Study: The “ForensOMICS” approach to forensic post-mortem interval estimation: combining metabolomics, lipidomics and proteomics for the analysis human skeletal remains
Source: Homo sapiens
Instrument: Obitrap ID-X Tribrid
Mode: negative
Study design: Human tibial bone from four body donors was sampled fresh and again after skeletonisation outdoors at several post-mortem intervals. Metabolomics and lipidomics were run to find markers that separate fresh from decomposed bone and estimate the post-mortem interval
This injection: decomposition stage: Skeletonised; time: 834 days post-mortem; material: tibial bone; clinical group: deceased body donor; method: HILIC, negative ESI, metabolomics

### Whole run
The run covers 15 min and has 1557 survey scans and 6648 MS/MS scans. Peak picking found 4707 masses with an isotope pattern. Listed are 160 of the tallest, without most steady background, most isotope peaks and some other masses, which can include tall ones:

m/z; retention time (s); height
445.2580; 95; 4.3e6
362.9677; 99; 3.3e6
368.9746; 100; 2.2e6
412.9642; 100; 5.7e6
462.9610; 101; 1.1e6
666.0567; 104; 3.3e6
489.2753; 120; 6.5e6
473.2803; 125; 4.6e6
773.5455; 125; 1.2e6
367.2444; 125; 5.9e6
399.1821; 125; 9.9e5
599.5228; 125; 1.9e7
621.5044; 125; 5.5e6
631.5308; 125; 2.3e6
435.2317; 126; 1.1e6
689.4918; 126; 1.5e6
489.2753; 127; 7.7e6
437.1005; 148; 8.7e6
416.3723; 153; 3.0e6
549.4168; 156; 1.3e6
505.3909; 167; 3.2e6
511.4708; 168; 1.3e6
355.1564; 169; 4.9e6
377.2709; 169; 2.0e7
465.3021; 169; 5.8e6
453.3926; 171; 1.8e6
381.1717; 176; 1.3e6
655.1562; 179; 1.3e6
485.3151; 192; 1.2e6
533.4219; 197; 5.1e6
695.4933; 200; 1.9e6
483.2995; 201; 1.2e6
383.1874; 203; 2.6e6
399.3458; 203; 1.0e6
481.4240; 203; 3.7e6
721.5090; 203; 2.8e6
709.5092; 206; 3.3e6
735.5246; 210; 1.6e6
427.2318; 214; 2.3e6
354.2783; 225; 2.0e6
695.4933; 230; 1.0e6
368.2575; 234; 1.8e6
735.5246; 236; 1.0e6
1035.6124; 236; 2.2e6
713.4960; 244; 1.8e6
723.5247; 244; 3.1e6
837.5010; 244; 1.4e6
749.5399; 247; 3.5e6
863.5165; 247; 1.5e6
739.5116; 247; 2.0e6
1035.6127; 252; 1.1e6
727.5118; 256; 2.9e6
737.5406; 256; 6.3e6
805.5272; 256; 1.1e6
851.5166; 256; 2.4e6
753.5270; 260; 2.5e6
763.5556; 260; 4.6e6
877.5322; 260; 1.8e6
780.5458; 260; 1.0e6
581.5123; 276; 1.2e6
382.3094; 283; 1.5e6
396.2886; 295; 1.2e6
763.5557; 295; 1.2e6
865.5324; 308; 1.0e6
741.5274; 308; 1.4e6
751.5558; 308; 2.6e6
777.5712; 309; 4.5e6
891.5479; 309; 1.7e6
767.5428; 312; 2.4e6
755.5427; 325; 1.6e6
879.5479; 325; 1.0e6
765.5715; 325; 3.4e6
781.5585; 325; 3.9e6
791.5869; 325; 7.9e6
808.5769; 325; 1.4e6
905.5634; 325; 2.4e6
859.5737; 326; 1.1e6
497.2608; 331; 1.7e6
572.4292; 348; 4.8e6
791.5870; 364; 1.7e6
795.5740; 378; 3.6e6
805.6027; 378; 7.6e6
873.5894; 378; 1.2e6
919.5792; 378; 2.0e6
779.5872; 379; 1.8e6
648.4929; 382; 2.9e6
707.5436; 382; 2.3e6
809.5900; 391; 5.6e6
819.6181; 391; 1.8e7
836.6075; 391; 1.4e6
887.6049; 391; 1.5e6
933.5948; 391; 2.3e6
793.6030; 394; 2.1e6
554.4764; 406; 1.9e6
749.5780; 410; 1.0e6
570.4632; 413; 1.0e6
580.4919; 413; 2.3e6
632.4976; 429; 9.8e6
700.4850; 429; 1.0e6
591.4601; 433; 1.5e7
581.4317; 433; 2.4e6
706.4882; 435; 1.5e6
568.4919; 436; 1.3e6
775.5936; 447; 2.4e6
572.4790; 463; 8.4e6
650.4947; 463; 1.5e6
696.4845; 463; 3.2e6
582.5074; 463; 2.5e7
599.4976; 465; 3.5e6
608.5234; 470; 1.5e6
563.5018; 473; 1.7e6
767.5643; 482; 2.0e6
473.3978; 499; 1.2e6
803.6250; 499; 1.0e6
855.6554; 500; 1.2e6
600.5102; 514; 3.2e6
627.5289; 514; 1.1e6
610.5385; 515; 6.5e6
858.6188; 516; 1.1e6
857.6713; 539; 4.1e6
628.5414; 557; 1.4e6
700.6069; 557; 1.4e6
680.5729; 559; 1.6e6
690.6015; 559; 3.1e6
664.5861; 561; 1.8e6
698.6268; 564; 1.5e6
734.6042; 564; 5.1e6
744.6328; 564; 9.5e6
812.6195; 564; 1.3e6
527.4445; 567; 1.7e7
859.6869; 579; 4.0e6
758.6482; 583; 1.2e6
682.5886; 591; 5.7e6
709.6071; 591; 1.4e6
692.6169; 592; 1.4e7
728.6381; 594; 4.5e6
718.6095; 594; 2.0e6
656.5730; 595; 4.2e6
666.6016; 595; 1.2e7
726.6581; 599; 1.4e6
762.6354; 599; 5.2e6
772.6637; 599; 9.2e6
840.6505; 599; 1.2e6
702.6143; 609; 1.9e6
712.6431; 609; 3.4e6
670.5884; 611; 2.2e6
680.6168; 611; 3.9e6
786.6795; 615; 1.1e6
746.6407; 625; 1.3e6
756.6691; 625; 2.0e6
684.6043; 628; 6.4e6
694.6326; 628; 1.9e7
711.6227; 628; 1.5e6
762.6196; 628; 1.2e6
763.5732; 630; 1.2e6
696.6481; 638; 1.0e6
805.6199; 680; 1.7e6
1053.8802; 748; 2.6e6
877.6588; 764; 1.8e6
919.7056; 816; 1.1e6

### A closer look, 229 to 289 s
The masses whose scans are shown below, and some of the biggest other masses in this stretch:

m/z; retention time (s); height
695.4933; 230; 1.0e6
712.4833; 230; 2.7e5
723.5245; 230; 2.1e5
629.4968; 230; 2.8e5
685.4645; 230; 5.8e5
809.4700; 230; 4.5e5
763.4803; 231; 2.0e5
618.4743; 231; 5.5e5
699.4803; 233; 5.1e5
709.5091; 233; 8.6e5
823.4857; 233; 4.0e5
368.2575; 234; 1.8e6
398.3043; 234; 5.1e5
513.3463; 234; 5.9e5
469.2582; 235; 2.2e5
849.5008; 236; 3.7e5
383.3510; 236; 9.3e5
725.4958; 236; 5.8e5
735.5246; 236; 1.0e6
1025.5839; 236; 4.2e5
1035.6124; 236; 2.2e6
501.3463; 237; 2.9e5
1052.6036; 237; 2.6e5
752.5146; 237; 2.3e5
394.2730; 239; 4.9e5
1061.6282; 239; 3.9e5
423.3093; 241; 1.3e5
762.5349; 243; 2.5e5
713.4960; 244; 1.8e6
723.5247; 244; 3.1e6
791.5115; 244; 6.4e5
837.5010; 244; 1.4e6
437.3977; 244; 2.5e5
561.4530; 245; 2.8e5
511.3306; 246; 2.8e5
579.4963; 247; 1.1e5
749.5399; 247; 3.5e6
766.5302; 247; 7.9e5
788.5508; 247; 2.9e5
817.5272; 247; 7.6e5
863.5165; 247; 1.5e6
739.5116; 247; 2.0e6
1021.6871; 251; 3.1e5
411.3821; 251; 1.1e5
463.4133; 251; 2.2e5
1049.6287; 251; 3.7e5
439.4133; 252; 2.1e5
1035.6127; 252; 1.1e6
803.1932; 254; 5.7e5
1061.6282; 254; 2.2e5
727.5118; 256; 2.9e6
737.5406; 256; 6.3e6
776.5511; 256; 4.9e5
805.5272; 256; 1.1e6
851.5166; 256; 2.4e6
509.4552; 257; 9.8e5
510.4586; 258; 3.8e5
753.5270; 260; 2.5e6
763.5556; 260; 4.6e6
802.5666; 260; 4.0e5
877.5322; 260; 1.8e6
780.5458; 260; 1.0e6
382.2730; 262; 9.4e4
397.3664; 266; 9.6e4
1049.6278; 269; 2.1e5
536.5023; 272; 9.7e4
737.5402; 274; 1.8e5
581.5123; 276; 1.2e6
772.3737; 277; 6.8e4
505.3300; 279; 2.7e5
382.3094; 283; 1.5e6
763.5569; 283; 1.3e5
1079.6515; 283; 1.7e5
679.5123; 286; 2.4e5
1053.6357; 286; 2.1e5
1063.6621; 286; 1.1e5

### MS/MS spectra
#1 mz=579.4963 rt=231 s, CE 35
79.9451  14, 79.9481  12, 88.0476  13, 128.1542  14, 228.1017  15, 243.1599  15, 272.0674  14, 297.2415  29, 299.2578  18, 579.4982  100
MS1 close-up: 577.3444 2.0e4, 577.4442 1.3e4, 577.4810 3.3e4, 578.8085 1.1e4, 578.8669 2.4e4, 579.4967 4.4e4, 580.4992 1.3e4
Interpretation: Ion formula probably C36H67O5-.

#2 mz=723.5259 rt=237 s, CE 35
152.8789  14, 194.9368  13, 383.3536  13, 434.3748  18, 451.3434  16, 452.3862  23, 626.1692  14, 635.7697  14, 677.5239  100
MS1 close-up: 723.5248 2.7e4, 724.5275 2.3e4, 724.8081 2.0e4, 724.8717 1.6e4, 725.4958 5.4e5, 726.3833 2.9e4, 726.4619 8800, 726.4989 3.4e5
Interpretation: Neutral losses: CH2O2 to 677.5239. Ranked ion formulas (unconfirmed): C39H71N4O8- 0.12. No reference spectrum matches.

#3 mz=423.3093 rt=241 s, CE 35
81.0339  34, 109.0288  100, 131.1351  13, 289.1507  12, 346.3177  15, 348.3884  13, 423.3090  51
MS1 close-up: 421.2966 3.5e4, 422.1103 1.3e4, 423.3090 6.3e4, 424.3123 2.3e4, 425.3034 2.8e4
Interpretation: Ion formula probably C25H43O5-. This scan alone may not settle the call. Estimated probability 0.70.

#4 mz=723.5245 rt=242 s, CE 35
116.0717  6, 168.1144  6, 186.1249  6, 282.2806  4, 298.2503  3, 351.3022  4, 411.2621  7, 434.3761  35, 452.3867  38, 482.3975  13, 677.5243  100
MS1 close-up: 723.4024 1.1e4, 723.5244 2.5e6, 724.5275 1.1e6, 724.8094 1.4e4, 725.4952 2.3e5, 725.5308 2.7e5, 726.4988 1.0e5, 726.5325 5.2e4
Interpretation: Assigned ions: 677.5243 C38H69N4O6-, 434.3761 C26H48N3O2-. Ion formula probably C39H71N4O8-. Estimated probability 0.61.

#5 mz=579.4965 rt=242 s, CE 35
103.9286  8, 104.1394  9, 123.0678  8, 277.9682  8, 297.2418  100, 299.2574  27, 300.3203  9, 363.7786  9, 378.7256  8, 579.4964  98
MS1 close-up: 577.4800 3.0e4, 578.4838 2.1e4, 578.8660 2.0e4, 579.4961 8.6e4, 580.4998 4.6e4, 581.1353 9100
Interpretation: Ion C36H67O5-, likely [M-H]- of C36H68O5; structure open. Estimated probability 0.74.
Structure candidates for C36H68O5 [M-H]-, most likely first: 10-[(E)-17-carboxyheptadec-6-en-9-yl]oxyoctadecanoic acid, CCCCCC=CCC(CCCCCCCCC(=O)O)OC(CCCCCCCC)CCCCCCCCC(=O)O (0.13); 12-[(Z,12R)-12-hydroxyoctadec-9-enoyl]oxyoctadecanoic acid, CCCCCCC(O)CC=CCCCCCCCC(=O)OC(CCCCCC)CCCCCCCCCCC(=O)O (0.08); 12-hydroxyoctadecanoyl 2-oxooctadecanoate, CCCCCCCCCCCCCCCCC(=O)C(=O)OC(=O)CCCCCCCCCCC(O)CCCCCC (0.04); 18-[(12R)-12-hydroxyoctadec-9-enoyl]oxyoctadecanoic acid, CCCCCCC(O)CC=CCCCCCCCC(=O)OCCCCCCCCCCCCCCCCCC(=O)O (0.03); other (0.72)

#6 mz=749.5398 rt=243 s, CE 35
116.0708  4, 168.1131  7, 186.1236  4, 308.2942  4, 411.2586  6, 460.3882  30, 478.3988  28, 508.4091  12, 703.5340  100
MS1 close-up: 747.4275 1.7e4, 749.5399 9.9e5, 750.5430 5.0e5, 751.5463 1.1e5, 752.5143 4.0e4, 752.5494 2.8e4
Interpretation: Neutral losses: CH2O2 to 703.5340. Ion formula probably C41H73N4O8-. Estimated probability 0.55.

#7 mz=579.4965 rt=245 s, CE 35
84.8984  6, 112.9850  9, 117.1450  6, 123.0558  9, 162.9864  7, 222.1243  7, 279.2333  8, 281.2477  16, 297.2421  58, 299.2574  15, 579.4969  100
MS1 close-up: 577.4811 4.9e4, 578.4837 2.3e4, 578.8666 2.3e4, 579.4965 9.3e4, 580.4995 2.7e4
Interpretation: Ion formula probably C36H67O5-. Estimated probability 0.81.

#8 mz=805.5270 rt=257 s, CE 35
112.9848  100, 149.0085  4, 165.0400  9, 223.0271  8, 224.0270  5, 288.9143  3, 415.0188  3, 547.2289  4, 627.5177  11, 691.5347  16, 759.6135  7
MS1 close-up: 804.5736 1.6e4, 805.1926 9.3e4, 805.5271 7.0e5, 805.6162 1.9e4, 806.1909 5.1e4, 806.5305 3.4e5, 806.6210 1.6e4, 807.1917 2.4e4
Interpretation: Ion formula probably C41H74N4NaO10-. Another ion of the same compound would help confirm this. Estimated probability 0.89.

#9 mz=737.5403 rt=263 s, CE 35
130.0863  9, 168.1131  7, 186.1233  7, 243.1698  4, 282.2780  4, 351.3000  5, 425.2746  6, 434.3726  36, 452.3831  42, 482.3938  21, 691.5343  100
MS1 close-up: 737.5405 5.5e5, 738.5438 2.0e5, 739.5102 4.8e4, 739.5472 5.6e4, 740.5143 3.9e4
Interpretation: Assigned ions: 691.5343 C39H71N4O6-, 452.3831 C26H50N3O3-, 434.3726 C26H48N3O2-. Ion formula C40H73N4O8-; adduct and structure open. Estimated probability 0.95.

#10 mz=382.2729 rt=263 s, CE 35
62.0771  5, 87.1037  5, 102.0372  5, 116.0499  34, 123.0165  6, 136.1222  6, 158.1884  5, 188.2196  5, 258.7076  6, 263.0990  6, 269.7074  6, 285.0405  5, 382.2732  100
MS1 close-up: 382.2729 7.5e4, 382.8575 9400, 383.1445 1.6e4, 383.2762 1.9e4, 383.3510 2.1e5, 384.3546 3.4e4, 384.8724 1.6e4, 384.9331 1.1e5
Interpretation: Ranked ion formulas (unconfirmed): C18H41NO5P- 0.09. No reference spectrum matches.

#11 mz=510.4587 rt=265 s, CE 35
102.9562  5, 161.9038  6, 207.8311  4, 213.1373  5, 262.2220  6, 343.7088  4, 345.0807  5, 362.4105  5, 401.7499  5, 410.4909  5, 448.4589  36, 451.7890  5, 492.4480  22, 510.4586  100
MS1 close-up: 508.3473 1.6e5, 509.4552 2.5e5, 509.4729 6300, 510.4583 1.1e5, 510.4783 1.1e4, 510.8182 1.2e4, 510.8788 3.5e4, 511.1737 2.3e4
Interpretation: Neutral losses: H2O to 492.4480. Ion formula probably C32H61O4-. The selected precursor is its M+1 isotope peak.

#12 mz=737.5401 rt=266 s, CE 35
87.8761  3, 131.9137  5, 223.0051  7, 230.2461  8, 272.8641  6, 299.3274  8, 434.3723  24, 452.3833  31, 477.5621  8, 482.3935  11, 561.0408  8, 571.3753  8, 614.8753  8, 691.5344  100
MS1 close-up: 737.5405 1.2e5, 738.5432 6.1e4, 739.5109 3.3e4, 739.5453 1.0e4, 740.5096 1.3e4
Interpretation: Fragment formulas: 691.5344 C39H71N4O6-, 482.3935 C27H52N3O4-, 452.3833 C26H50N3O3-, 434.3723 C26H48N3O2-. Ion formula C40H73N4O8-; adduct and structure open. Estimated probability 0.95.

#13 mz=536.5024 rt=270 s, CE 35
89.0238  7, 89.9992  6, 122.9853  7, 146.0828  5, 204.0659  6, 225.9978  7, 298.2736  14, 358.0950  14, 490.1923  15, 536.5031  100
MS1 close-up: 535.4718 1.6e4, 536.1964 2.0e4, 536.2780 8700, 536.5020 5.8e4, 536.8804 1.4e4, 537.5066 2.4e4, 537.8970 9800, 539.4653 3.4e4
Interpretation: Ion C34H66NO3-, likely [M-H]- of C34H67NO3; structure open.

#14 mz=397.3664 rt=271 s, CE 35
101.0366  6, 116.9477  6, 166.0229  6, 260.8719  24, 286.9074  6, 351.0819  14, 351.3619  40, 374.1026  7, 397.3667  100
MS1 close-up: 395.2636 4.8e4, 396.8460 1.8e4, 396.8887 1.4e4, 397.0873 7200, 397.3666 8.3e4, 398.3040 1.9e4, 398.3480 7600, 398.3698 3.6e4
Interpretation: Neutral losses: CH2O2 to 351.3619. Ion formula probably C25H49O3-.

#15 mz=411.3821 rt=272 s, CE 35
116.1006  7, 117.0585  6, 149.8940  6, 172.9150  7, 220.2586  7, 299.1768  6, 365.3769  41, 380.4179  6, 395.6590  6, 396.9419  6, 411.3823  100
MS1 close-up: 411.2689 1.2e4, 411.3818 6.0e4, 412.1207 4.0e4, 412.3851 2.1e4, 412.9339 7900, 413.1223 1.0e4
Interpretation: Neutral losses: CH2O2 to 365.3769. Ion formula C26H51O3-; adduct and structure open. This scan alone may not settle the call.

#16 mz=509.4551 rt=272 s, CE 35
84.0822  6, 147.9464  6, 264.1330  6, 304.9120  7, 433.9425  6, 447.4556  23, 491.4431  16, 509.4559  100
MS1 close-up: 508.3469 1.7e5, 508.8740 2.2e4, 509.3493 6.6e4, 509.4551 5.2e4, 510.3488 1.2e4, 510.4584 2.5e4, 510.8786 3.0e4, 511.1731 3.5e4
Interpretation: Neutral losses: H2O to 491.4431. Ion C32H61O4-, likely [M-H]- of C32H62O4; structure open. This scan alone may not settle the call. Estimated probability 0.74. The spectrum may be mixed.

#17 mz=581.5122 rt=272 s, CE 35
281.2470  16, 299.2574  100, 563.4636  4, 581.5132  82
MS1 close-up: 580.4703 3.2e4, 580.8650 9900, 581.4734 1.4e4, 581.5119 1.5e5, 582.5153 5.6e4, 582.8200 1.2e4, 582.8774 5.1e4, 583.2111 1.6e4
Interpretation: Fragments: 299.2574 C18H35O3-, 281.2470 C18H33O2-. Ion formula probably C36H69O5-. Estimated probability 0.66.
Structure candidates for C36H70O5 [M-H]-, most likely first: 12-(12-hydroxyoctadecanoyloxy)octadecanoic acid, CCCCCCC(O)CCCCCCCCCCC(=O)OC(CCCCCC)CCCCCCCCCCC(=O)O (0.10); 12-(7-hydroxyoctadecanoyloxy)octadecanoic acid, CCCCCCCCCCCC(O)CCCCCC(=O)OC(CCCCCC)CCCCCCCCCCC(=O)O (0.09); 2-(12-hydroxyoctadecanoyloxy)octadecanoic acid, CCCCCCCCCCCCCCCCC(OC(=O)CCCCCCCCCCC(O)CCCCCC)C(=O)O (0.08); 4-(12-hydroxyoctadecanoyloxy)octadecanoic acid, CCCCCCCCCCCCCCC(CCC(=O)O)OC(=O)CCCCCCCCCCC(O)CCCCCC (0.03); other (0.70)

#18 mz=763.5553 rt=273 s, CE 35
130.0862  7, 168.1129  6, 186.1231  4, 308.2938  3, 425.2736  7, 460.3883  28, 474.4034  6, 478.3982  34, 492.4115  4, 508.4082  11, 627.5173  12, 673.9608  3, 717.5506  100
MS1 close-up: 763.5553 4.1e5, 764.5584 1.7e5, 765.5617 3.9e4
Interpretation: Neutral losses: CH2O2 to 717.5506. Ion formula probably C42H75N4O8-. Estimated probability 0.55.

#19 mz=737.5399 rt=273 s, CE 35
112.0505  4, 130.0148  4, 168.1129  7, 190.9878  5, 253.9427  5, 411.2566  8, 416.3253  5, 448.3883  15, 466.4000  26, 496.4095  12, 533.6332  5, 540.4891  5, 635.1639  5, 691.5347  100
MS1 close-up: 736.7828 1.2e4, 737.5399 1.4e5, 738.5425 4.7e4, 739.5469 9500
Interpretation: Neutral losses: CH2O2 to 691.5347. Fragments: 691.5347 C39H71N4O6-, 448.3883 C27H50N3O2-, 168.1129 C8H14N3O-. Ion formula probably C40H73N4O8-. Estimated probability 0.80.

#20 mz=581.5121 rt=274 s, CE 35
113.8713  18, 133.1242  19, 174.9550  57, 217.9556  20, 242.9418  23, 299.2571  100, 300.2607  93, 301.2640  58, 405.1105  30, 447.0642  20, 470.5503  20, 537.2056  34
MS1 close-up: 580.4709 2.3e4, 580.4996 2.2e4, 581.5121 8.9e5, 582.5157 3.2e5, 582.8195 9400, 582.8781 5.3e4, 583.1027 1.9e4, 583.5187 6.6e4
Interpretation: Ion formula probably C36H69O5-. Some main peaks are unassigned, so the spectrum may be mixed.

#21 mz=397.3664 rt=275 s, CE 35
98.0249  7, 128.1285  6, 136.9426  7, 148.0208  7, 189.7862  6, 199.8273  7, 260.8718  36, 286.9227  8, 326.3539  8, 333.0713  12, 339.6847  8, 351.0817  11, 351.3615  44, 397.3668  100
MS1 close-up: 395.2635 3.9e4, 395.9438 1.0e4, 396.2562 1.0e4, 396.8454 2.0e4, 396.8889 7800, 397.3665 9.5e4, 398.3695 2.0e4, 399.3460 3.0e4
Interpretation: Neutral losses: CH2O2 to 351.3615. Ion formula probably C25H49O3-.

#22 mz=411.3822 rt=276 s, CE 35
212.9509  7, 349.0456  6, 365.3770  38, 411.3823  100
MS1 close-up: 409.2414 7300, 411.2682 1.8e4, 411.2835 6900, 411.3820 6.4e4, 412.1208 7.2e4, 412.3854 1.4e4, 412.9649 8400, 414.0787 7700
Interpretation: Neutral losses: CH2O2 to 365.3770. Ion formula probably C26H51O3-. Estimated probability 0.88. Class: Fatty Acyls.

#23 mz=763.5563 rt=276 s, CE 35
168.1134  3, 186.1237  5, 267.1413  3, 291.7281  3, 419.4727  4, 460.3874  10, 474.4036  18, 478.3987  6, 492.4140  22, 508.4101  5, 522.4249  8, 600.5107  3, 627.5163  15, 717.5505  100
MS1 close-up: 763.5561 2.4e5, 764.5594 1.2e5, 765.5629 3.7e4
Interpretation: Neutral losses: CH2O2 to 717.5505. Ion formula probably C40H80N2O9P-. This scan alone may not settle the call. Estimated probability 0.76.

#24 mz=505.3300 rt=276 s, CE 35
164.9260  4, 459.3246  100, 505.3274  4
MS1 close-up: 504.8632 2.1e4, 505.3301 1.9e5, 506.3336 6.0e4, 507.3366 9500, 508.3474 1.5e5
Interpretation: Neutral losses: CH2O2 to 459.3246. Ion formula C33H45O4-; adduct and structure open. This scan alone may not settle the call. Estimated probability 0.94.

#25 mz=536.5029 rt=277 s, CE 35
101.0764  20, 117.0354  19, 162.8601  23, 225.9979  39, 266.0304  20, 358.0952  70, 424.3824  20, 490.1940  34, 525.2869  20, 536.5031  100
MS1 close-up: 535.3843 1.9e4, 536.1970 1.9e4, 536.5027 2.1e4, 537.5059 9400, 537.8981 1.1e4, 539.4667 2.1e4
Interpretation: Ion formula probably C34H66NO3-. This scan alone may not settle the call. Some main peaks are unassigned, so the spectrum may be mixed.

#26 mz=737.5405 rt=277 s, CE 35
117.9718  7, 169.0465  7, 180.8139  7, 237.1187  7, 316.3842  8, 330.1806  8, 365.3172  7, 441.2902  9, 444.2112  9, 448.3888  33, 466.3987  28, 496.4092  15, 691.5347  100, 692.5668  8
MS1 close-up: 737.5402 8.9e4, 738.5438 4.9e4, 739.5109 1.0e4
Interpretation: Neutral losses: CH2O2 to 691.5347. Ion formula probably C40H73N4O8-. Estimated probability 0.80.

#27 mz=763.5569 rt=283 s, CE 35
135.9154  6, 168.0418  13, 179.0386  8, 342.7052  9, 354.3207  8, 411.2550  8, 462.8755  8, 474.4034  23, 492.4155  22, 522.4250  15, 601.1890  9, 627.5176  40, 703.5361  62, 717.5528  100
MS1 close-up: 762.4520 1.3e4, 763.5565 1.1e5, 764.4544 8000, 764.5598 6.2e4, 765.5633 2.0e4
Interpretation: Peaks explained: 717.5528 C39H78N2O7P-, 703.5361 C38H76N2O7P-, 474.4034 C27H57NO3P-. Ion formula C40H80N2O9P-; adduct and structure open. Estimated probability 0.95.

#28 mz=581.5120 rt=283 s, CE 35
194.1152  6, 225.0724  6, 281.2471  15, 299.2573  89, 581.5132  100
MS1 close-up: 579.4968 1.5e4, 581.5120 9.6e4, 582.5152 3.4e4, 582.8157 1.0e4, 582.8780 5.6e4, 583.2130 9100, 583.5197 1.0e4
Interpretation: Ion C36H69O5-, likely [M-H]- of C36H70O5; structure open. Estimated probability 0.91.
Structure candidates for C36H70O5 [M-H]-, most likely first: 12-(12-hydroxyoctadecanoyloxy)octadecanoic acid, CCCCCCC(O)CCCCCCCCCCC(=O)OC(CCCCCC)CCCCCCCCCCC(=O)O (0.28); 12-(7-hydroxyoctadecanoyloxy)octadecanoic acid, CCCCCCCCCCCC(O)CCCCCC(=O)OC(CCCCCC)CCCCCCCCCCC(=O)O (0.25); 4-(12-hydroxyoctadecanoyloxy)octadecanoic acid, CCCCCCCCCCCCCCC(CCC(=O)O)OC(=O)CCCCCCCCCCC(O)CCCCCC (0.07); 2-(12-hydroxyoctadecanoyloxy)octadecanoic acid, CCCCCCCCCCCCCCCCC(OC(=O)CCCCCCCCCCC(O)CCCCCC)C(=O)O (0.06); 17-(17-carboxyheptadecan-2-yloxy)octadecanoic acid, CC(CCCCCCCCCCCCCCCC(=O)O)OC(C)CCCCCCCCCCCCCCCC(=O)O (0.04); other (0.30)

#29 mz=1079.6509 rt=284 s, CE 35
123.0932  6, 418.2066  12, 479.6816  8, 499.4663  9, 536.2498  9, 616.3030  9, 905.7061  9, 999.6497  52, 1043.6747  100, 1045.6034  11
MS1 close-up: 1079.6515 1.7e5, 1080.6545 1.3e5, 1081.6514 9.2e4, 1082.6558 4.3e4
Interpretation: Neutral losses: HCl to 1043.6747. No formula scored well. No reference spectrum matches.

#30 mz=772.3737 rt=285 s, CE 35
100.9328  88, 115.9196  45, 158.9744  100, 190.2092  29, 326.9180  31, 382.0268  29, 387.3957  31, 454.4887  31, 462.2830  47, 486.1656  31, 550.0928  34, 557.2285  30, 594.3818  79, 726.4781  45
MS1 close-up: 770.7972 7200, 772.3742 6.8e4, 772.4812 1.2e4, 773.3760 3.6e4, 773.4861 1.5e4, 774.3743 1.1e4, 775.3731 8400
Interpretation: No formula scored well. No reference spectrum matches.

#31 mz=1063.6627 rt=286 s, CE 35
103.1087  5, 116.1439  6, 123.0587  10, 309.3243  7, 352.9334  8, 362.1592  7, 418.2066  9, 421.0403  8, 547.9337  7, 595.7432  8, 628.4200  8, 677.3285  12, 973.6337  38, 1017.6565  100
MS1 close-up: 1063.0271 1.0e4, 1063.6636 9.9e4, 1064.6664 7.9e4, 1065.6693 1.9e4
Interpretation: Neutral losses: CH2O2 to 1017.6565. No formula scored well. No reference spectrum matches.

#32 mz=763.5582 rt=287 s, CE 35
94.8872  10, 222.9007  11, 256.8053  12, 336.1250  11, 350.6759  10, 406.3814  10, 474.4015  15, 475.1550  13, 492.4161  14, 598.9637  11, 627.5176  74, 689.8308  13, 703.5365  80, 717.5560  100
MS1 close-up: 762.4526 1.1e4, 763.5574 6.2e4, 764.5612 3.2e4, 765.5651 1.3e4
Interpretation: Ion formula C40H80N2O9P-; adduct and structure open. Estimated probability 0.95.

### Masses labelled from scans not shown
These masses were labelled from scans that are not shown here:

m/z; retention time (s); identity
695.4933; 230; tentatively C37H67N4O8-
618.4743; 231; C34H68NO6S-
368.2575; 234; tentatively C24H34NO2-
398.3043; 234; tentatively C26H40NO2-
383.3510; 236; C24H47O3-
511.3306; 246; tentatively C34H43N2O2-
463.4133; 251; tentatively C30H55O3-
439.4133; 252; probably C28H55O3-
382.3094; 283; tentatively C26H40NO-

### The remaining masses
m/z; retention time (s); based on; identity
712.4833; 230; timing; probably [M+NO3]- of the molecule that gives 695.4933 (tentatively C36H66N4O6)
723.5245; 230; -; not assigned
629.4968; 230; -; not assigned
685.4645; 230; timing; probably [M+Cl]- of the molecule that gives 695.4933 (tentatively C36H66N4O6)
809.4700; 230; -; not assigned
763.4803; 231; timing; probably [M+HCOO+HCOONa]- of the molecule that gives 695.4933 (tentatively C36H66N4O6)
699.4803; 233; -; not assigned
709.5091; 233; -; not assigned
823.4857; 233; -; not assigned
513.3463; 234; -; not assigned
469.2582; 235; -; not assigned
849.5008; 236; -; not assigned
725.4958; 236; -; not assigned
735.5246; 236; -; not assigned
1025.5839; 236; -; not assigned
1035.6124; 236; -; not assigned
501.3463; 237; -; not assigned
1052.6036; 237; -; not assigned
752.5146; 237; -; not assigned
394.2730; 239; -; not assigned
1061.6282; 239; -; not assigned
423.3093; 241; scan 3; tentatively C25H43O5-
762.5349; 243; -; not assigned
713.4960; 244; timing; probably [M+Cl]- of the molecule that gives 723.5247 (tentatively C38H70N4O6)
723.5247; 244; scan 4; tentatively C39H71N4O8-, which with 713.4960 and 791.5115 fits [M+HCOO]- of C38H70N4O6
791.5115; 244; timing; probably [M+HCOO+HCOONa]- of the molecule that gives 723.5247 (tentatively C38H70N4O6)
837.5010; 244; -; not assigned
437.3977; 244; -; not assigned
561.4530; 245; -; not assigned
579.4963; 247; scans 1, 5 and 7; probably C36H68O5 [M-H]-
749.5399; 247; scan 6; tentatively C41H73N4O8-, which with 739.5116, 766.5302 and 817.5272 fits [M+HCOO]- of C40H72N4O6
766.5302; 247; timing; probably [M+NO3]- of the molecule that gives 749.5399 (tentatively C40H72N4O6)
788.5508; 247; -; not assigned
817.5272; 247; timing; probably [M+HCOO+HCOONa]- of the molecule that gives 749.5399 (tentatively C40H72N4O6)
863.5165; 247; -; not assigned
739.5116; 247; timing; probably [M+Cl]- of the molecule that gives 749.5399 (tentatively C40H72N4O6)
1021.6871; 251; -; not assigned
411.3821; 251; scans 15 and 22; probably C26H51O3-
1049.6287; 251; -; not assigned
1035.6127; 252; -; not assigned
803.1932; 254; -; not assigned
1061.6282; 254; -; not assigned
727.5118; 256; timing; probably [M+Cl]- of the molecule that gives 737.5406 (C39H72N4O6)
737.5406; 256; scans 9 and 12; C40H73N4O8-, which with 727.5118 and 805.5272 fits [M+HCOO]- of C39H72N4O6
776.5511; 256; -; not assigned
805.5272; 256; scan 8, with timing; probably [M+HCOO+HCOONa]- of the molecule that gives 737.5406 (C39H72N4O6)
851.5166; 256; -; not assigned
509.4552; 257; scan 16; probably C32H62O4 [M-H]- (the spectrum may be mixed)
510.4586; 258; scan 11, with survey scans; probably an isotope peak of 509.4552
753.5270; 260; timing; probably [M+Cl]- of the molecule that gives 763.5556 (tentatively C41H74N4O6)
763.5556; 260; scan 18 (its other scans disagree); tentatively C42H75N4O8-, which with 753.5270 and 780.5458 fits [M+HCOO]- of C41H74N4O6
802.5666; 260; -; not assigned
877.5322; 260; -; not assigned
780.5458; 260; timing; probably [M+NO3]- of the molecule that gives 763.5556 (tentatively C41H74N4O6)
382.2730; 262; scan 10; not assigned
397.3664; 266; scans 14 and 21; tentatively C25H49O3-
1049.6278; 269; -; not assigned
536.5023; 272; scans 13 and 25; probably C34H67NO3 [M-H]-
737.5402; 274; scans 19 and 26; tentatively C40H73N4O8-
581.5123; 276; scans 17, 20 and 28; probably C36H70O5 [M-H]-
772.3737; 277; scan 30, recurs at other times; not assigned (perhaps background, or a peak's tail)
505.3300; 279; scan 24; probably C33H45O4-
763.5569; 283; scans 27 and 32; C40H80N2O9P-
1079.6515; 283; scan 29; not assigned
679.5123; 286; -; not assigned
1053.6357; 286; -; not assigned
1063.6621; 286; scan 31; not assigned

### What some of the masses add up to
- At 230 s, 4 masses probably come from one molecule, C36H66N4O6: 695.4933 [M+HCOO]-, 685.4645 [M+Cl]-, 712.4833 [M+NO3]- and 763.4803 [M+HCOO+HCOONa]-.
- At 244 s, 3 masses probably come from one molecule, C38H70N4O6: 723.5247 [M+HCOO]-, 713.4960 [M+Cl]- and 791.5115 [M+HCOO+HCOONa]-.
- At 247 s, 4 masses probably come from one molecule, C40H72N4O6: 749.5399 [M+HCOO]-, 739.5116 [M+Cl]-, 766.5302 [M+NO3]- and 817.5272 [M+HCOO+HCOONa]-.
- At 256 s, 3 masses probably come from one molecule, C39H72N4O6: 737.5406 [M+HCOO]-, 727.5118 [M+Cl]- and 805.5272 [M+HCOO+HCOONa]-.
- At 260 s, 3 masses probably come from one molecule, C41H74N4O6: 763.5556 [M+HCOO]-, 753.5270 [M+Cl]- and 780.5458 [M+NO3]-.